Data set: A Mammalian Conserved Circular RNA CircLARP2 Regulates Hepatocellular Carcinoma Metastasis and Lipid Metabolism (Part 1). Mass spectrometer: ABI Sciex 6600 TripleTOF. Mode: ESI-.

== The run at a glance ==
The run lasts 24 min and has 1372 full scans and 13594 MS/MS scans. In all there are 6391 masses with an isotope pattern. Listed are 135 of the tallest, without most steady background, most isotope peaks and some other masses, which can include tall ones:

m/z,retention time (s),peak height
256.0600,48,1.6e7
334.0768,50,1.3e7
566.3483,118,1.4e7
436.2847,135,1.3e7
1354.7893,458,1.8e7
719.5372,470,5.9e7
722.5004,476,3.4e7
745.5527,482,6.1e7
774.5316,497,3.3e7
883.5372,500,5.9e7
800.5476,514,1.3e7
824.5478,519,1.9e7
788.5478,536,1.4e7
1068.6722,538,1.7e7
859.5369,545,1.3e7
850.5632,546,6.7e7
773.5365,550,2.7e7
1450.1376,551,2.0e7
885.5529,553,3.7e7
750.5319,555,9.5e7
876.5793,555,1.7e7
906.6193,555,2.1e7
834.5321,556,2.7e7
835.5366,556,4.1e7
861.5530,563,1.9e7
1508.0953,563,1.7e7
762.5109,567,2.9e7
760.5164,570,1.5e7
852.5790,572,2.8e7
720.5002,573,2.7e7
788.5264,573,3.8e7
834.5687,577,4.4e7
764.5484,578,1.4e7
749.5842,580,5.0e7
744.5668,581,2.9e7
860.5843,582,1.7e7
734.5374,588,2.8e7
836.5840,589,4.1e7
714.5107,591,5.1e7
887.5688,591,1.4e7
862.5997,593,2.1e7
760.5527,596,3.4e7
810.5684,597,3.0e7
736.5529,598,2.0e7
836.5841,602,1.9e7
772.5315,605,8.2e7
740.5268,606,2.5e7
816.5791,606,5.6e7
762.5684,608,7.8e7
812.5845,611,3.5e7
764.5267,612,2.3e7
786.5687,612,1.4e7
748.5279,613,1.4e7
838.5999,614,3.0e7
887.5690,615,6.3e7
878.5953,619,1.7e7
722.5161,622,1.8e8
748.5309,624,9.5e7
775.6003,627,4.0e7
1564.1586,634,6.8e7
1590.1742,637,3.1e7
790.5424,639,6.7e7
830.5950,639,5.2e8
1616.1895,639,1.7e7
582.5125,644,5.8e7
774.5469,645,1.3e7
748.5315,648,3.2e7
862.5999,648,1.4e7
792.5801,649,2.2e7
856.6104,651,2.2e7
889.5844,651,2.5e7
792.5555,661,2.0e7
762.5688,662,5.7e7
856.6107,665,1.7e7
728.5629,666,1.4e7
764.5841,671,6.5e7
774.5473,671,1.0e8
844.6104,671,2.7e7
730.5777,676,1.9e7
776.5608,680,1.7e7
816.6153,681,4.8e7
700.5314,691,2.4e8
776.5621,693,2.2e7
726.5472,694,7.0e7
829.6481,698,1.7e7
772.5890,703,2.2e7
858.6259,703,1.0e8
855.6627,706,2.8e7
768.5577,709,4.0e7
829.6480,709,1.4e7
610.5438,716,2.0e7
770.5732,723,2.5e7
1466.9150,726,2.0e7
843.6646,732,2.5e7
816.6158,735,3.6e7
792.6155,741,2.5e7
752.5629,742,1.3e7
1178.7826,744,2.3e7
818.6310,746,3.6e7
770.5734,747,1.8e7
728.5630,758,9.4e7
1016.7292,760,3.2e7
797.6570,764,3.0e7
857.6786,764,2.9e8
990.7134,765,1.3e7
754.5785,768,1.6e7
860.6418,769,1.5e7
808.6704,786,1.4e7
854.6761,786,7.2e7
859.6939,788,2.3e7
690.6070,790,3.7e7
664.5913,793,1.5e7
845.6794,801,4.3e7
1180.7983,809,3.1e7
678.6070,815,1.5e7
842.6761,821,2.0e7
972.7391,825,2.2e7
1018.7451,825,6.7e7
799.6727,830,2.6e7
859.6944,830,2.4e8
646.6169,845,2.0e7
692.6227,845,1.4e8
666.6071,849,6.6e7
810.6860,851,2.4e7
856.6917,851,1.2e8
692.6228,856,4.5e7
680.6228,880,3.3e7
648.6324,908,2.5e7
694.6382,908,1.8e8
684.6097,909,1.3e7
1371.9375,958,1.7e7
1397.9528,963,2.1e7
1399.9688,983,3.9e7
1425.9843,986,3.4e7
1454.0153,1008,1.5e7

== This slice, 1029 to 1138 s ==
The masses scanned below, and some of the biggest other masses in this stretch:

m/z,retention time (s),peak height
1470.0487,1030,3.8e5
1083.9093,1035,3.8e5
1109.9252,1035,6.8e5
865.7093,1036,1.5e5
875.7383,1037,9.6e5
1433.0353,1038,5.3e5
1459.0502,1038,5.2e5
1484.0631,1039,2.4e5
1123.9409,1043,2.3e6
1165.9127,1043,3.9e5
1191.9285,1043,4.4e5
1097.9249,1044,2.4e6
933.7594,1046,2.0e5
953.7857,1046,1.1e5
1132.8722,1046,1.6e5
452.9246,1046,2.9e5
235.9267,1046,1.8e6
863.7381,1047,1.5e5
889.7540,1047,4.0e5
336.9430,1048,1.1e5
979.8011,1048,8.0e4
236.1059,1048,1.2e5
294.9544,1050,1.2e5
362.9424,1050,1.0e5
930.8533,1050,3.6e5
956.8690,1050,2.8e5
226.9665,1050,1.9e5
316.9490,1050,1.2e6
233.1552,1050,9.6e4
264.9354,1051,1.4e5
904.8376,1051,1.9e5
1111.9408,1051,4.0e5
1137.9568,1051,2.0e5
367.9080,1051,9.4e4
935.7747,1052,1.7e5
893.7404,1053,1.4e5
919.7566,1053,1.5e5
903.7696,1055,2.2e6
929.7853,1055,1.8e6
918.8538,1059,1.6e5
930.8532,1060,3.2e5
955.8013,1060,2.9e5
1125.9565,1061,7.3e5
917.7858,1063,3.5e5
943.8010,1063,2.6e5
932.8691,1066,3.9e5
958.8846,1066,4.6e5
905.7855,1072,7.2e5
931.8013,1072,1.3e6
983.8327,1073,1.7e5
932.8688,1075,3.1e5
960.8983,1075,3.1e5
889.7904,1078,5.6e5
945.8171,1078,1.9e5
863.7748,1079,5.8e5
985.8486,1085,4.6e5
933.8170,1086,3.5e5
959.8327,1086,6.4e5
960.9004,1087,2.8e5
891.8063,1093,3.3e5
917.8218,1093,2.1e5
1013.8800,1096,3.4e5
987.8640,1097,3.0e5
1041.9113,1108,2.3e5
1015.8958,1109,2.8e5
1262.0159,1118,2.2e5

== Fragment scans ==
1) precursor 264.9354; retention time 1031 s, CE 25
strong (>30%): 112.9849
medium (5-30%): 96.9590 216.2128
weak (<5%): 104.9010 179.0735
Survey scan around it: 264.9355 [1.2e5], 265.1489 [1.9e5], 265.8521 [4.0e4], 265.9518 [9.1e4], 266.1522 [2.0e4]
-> Likely inorganic or metal-containing ion. The spectrum may be mixed.

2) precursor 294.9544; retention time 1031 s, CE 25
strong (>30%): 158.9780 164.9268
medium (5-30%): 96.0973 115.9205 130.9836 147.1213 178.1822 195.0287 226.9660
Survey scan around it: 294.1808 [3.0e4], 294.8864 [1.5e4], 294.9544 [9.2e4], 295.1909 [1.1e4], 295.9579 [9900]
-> Likely inorganic or metal-containing ion.

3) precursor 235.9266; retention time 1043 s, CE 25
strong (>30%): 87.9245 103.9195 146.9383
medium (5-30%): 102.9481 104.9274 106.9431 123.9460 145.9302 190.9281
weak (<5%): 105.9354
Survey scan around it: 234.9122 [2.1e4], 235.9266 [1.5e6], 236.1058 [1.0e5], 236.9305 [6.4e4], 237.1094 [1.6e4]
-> Likely inorganic or metal-containing ion.

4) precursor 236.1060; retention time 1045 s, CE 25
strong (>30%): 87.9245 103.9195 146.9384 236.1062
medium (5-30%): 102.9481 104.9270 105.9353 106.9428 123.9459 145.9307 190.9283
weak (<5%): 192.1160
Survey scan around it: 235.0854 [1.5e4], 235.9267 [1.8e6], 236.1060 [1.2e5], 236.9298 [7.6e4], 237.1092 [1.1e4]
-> Likely inorganic or metal-containing ion. The spectrum may be mixed.

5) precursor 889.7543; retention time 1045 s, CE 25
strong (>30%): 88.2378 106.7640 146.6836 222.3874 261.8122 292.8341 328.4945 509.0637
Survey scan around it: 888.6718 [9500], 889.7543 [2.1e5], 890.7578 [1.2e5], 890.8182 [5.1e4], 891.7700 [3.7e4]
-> Best ion formula, uncertain: C55H101O8-. A better scan would help confirm this. Much of the strong signal is not assigned to this ion.

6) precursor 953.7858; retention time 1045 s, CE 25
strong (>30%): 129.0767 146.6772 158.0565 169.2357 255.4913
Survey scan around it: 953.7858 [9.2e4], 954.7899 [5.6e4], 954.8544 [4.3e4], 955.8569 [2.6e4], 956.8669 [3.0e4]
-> Best ion formula, uncertain: C60H105O8-. A better scan would help confirm this. Much of the strong signal is not assigned to this ion.

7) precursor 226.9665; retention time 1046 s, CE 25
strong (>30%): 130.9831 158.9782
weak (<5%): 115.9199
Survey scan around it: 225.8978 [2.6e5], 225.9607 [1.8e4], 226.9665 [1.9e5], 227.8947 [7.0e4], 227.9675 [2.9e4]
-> Likely inorganic or metal-containing ion.

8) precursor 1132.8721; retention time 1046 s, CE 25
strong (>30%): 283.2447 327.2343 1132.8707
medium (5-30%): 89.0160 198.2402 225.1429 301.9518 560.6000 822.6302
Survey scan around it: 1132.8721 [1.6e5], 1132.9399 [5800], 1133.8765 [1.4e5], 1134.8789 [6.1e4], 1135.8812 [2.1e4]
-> Assigned ions: 327.2343 C22H31O2-, 283.2447 C21H31-. Probably PC 62:10, C70H120NO8P, as [M-H]-.

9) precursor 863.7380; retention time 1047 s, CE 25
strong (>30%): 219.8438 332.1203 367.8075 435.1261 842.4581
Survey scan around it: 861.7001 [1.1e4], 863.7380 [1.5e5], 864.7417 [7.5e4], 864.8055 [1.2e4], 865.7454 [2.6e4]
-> Best ion formula, uncertain: C53H99O8-. Much of the strong signal is not assigned to this ion.

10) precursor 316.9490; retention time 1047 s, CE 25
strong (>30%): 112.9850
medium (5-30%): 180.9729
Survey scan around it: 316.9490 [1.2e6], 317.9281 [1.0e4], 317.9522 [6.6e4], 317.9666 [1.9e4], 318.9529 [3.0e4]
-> Reads as salt cluster ion (C5HO6F6Na2-).

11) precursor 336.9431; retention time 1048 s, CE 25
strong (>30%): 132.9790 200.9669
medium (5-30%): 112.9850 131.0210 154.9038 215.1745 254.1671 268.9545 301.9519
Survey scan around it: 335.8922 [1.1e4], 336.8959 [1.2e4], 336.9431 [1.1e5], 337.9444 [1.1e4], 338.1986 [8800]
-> Likely inorganic or metal-containing ion.

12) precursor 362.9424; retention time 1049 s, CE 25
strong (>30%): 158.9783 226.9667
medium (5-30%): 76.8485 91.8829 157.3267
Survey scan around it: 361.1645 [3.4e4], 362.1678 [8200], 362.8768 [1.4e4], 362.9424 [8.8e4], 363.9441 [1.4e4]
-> Likely inorganic or metal-containing ion. A better scan would help confirm this.

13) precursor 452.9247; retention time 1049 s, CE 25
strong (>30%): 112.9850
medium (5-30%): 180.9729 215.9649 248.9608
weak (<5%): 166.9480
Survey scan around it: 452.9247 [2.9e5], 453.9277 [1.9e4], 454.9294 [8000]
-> Likely inorganic or metal-containing ion.

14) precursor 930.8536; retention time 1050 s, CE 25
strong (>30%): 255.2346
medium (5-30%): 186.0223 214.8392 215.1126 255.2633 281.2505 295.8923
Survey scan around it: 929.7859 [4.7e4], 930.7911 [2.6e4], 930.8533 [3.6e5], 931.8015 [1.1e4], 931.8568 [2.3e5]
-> Best ion formula, uncertain: C59H112NO6-. A better scan would help confirm this.

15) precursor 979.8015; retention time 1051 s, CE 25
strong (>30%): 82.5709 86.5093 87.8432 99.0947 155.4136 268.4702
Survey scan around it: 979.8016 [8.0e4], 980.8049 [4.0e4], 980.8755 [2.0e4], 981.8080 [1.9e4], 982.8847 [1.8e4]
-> Best ion formula, uncertain: C62H107O8-. A better scan would help confirm this. Much of the strong signal is not assigned to this ion.

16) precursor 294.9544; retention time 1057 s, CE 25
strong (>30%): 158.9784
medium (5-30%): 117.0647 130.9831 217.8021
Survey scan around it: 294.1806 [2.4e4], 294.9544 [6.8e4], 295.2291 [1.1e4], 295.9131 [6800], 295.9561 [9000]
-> Likely inorganic or metal-containing ion.

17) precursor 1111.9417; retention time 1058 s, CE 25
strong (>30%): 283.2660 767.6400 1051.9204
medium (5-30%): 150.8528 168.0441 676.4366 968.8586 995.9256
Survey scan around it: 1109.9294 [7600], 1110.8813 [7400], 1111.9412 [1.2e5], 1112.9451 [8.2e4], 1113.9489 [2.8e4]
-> Precursor loses C2H4O2 to 1051.9204. Fragment formulas: 1051.9204 C63H124N2O7P-, 283.2660 C18H35O2-. Best ion formula, uncertain: C65H128N2O9P-.
Candidates for C64H127N2O7P [M+HCOO]-, with the chance of each: CCCCCCCCCCCCC=CC(OC(=O)CCCCCCCCCCCCCCCCC)C(COP(=O)([O-])OCC[N+](C)(C)C)NC(=O)CCCCCCCCCCCCCCCCCCCCCCC 25%; other 75%

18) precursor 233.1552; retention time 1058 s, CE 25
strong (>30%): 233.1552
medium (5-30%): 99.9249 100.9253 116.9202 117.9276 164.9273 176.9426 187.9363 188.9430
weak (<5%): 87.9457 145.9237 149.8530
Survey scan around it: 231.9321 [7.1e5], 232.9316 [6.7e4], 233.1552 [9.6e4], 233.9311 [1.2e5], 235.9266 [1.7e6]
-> Likely inorganic or metal-containing ion.

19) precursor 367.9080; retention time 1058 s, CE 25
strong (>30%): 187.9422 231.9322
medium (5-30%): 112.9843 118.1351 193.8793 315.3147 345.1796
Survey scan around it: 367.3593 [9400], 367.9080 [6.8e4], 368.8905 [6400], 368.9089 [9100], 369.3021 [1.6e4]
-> Likely inorganic or metal-containing ion.

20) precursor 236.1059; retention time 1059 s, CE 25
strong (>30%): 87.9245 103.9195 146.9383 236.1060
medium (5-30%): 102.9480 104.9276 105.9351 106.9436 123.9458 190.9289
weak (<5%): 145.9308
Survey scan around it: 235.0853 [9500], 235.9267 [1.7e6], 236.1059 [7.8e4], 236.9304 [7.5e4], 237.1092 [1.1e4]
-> Likely inorganic or metal-containing ion. The spectrum may be mixed.

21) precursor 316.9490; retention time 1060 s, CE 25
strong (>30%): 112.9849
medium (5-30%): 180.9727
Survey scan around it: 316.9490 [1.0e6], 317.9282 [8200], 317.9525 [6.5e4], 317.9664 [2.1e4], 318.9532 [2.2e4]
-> Reads as salt cluster ion (C5HO6F6Na2-).

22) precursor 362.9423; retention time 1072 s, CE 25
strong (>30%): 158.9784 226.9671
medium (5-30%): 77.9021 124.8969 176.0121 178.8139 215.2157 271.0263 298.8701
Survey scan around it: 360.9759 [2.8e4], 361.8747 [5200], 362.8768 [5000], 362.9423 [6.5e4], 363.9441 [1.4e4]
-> Likely inorganic or metal-containing ion. A better scan would help confirm this.

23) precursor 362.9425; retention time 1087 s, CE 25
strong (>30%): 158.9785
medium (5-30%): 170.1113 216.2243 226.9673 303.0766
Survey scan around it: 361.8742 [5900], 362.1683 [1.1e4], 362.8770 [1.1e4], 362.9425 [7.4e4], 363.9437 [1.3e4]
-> Likely inorganic or metal-containing ion. A better scan would help confirm this.

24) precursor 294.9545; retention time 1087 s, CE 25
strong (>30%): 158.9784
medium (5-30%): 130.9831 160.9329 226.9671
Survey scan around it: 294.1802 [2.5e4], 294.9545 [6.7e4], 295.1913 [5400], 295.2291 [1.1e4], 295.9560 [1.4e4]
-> Likely inorganic or metal-containing ion. A better scan would help confirm this.

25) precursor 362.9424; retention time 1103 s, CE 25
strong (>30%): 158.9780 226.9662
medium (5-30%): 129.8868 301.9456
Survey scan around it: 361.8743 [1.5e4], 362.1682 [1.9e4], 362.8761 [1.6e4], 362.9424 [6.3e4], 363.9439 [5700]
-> Likely inorganic or metal-containing ion.

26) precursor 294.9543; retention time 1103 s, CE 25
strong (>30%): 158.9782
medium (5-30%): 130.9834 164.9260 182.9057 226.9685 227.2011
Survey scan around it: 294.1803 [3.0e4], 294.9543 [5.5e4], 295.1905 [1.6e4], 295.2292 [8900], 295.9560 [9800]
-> Likely inorganic or metal-containing ion.

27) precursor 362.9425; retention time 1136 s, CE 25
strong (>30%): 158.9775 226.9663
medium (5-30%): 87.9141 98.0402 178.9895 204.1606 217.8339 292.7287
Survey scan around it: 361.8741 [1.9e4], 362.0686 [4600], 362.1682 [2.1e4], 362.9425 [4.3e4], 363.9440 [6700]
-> Likely inorganic or metal-containing ion.

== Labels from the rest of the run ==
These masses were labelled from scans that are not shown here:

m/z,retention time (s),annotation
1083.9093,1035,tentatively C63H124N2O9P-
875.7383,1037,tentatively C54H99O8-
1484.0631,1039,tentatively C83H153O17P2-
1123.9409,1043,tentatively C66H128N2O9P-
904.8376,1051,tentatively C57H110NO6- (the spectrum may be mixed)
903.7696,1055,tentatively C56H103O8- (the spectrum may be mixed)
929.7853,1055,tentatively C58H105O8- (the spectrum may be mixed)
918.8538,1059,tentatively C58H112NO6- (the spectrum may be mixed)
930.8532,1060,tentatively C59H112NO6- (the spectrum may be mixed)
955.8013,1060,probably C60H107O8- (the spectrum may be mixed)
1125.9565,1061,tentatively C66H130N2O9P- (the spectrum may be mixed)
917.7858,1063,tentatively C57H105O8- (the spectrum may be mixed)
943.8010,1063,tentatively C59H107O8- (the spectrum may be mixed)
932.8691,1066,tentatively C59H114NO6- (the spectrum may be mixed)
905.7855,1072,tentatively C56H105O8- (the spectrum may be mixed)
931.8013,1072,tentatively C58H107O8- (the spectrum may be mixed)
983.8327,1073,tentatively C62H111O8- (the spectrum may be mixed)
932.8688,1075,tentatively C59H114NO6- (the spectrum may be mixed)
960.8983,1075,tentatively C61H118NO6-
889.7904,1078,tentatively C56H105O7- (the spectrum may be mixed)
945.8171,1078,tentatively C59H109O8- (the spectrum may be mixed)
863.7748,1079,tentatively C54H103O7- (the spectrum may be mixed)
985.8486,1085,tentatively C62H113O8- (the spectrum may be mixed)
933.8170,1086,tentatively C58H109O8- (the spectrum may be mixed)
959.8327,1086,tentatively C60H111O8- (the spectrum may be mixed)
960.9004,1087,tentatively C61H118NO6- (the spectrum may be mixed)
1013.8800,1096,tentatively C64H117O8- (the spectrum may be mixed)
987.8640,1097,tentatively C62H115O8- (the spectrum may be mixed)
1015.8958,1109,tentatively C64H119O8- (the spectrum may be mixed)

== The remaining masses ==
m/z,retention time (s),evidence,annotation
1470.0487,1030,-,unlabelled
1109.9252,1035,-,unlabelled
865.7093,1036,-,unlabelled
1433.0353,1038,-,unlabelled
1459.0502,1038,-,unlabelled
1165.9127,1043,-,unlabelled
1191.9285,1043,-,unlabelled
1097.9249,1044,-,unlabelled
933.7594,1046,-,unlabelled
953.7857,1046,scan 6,tentatively C60H105O8- (the spectrum may be mixed)
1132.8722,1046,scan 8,"likely PC 62:10, C70H120NO8P [M-H]-"
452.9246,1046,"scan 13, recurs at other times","probably an inorganic or metal-containing ion (perhaps background, or a peak's tail)"
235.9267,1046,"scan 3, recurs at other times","probably an inorganic or metal-containing ion (perhaps background, or a peak's tail)"
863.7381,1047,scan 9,tentatively C53H99O8- (the spectrum may be mixed)
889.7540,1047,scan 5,tentatively C55H101O8- (the spectrum may be mixed)
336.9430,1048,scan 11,probably an inorganic or metal-containing ion
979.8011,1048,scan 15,tentatively C62H107O8- (the spectrum may be mixed)
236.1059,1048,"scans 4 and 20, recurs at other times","probably an inorganic or metal-containing ion (perhaps background, or a peak's tail)"
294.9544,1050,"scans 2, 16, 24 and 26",probably an inorganic or metal-containing ion
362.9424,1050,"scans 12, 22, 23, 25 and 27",probably an inorganic or metal-containing ion
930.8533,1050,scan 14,tentatively C59H112NO6-
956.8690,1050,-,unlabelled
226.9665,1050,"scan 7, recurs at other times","probably an inorganic or metal-containing ion (perhaps background, or a peak's tail)"
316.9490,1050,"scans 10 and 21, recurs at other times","probably a salt cluster ion (perhaps background, or a peak's tail)"
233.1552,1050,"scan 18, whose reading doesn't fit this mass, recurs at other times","unlabelled (perhaps background, or a peak's tail)"
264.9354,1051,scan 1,probably an inorganic or metal-containing ion
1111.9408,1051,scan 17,tentatively C65H128N2O9P-
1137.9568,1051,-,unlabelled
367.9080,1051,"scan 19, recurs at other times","probably an inorganic or metal-containing ion (perhaps background, or a peak's tail)"
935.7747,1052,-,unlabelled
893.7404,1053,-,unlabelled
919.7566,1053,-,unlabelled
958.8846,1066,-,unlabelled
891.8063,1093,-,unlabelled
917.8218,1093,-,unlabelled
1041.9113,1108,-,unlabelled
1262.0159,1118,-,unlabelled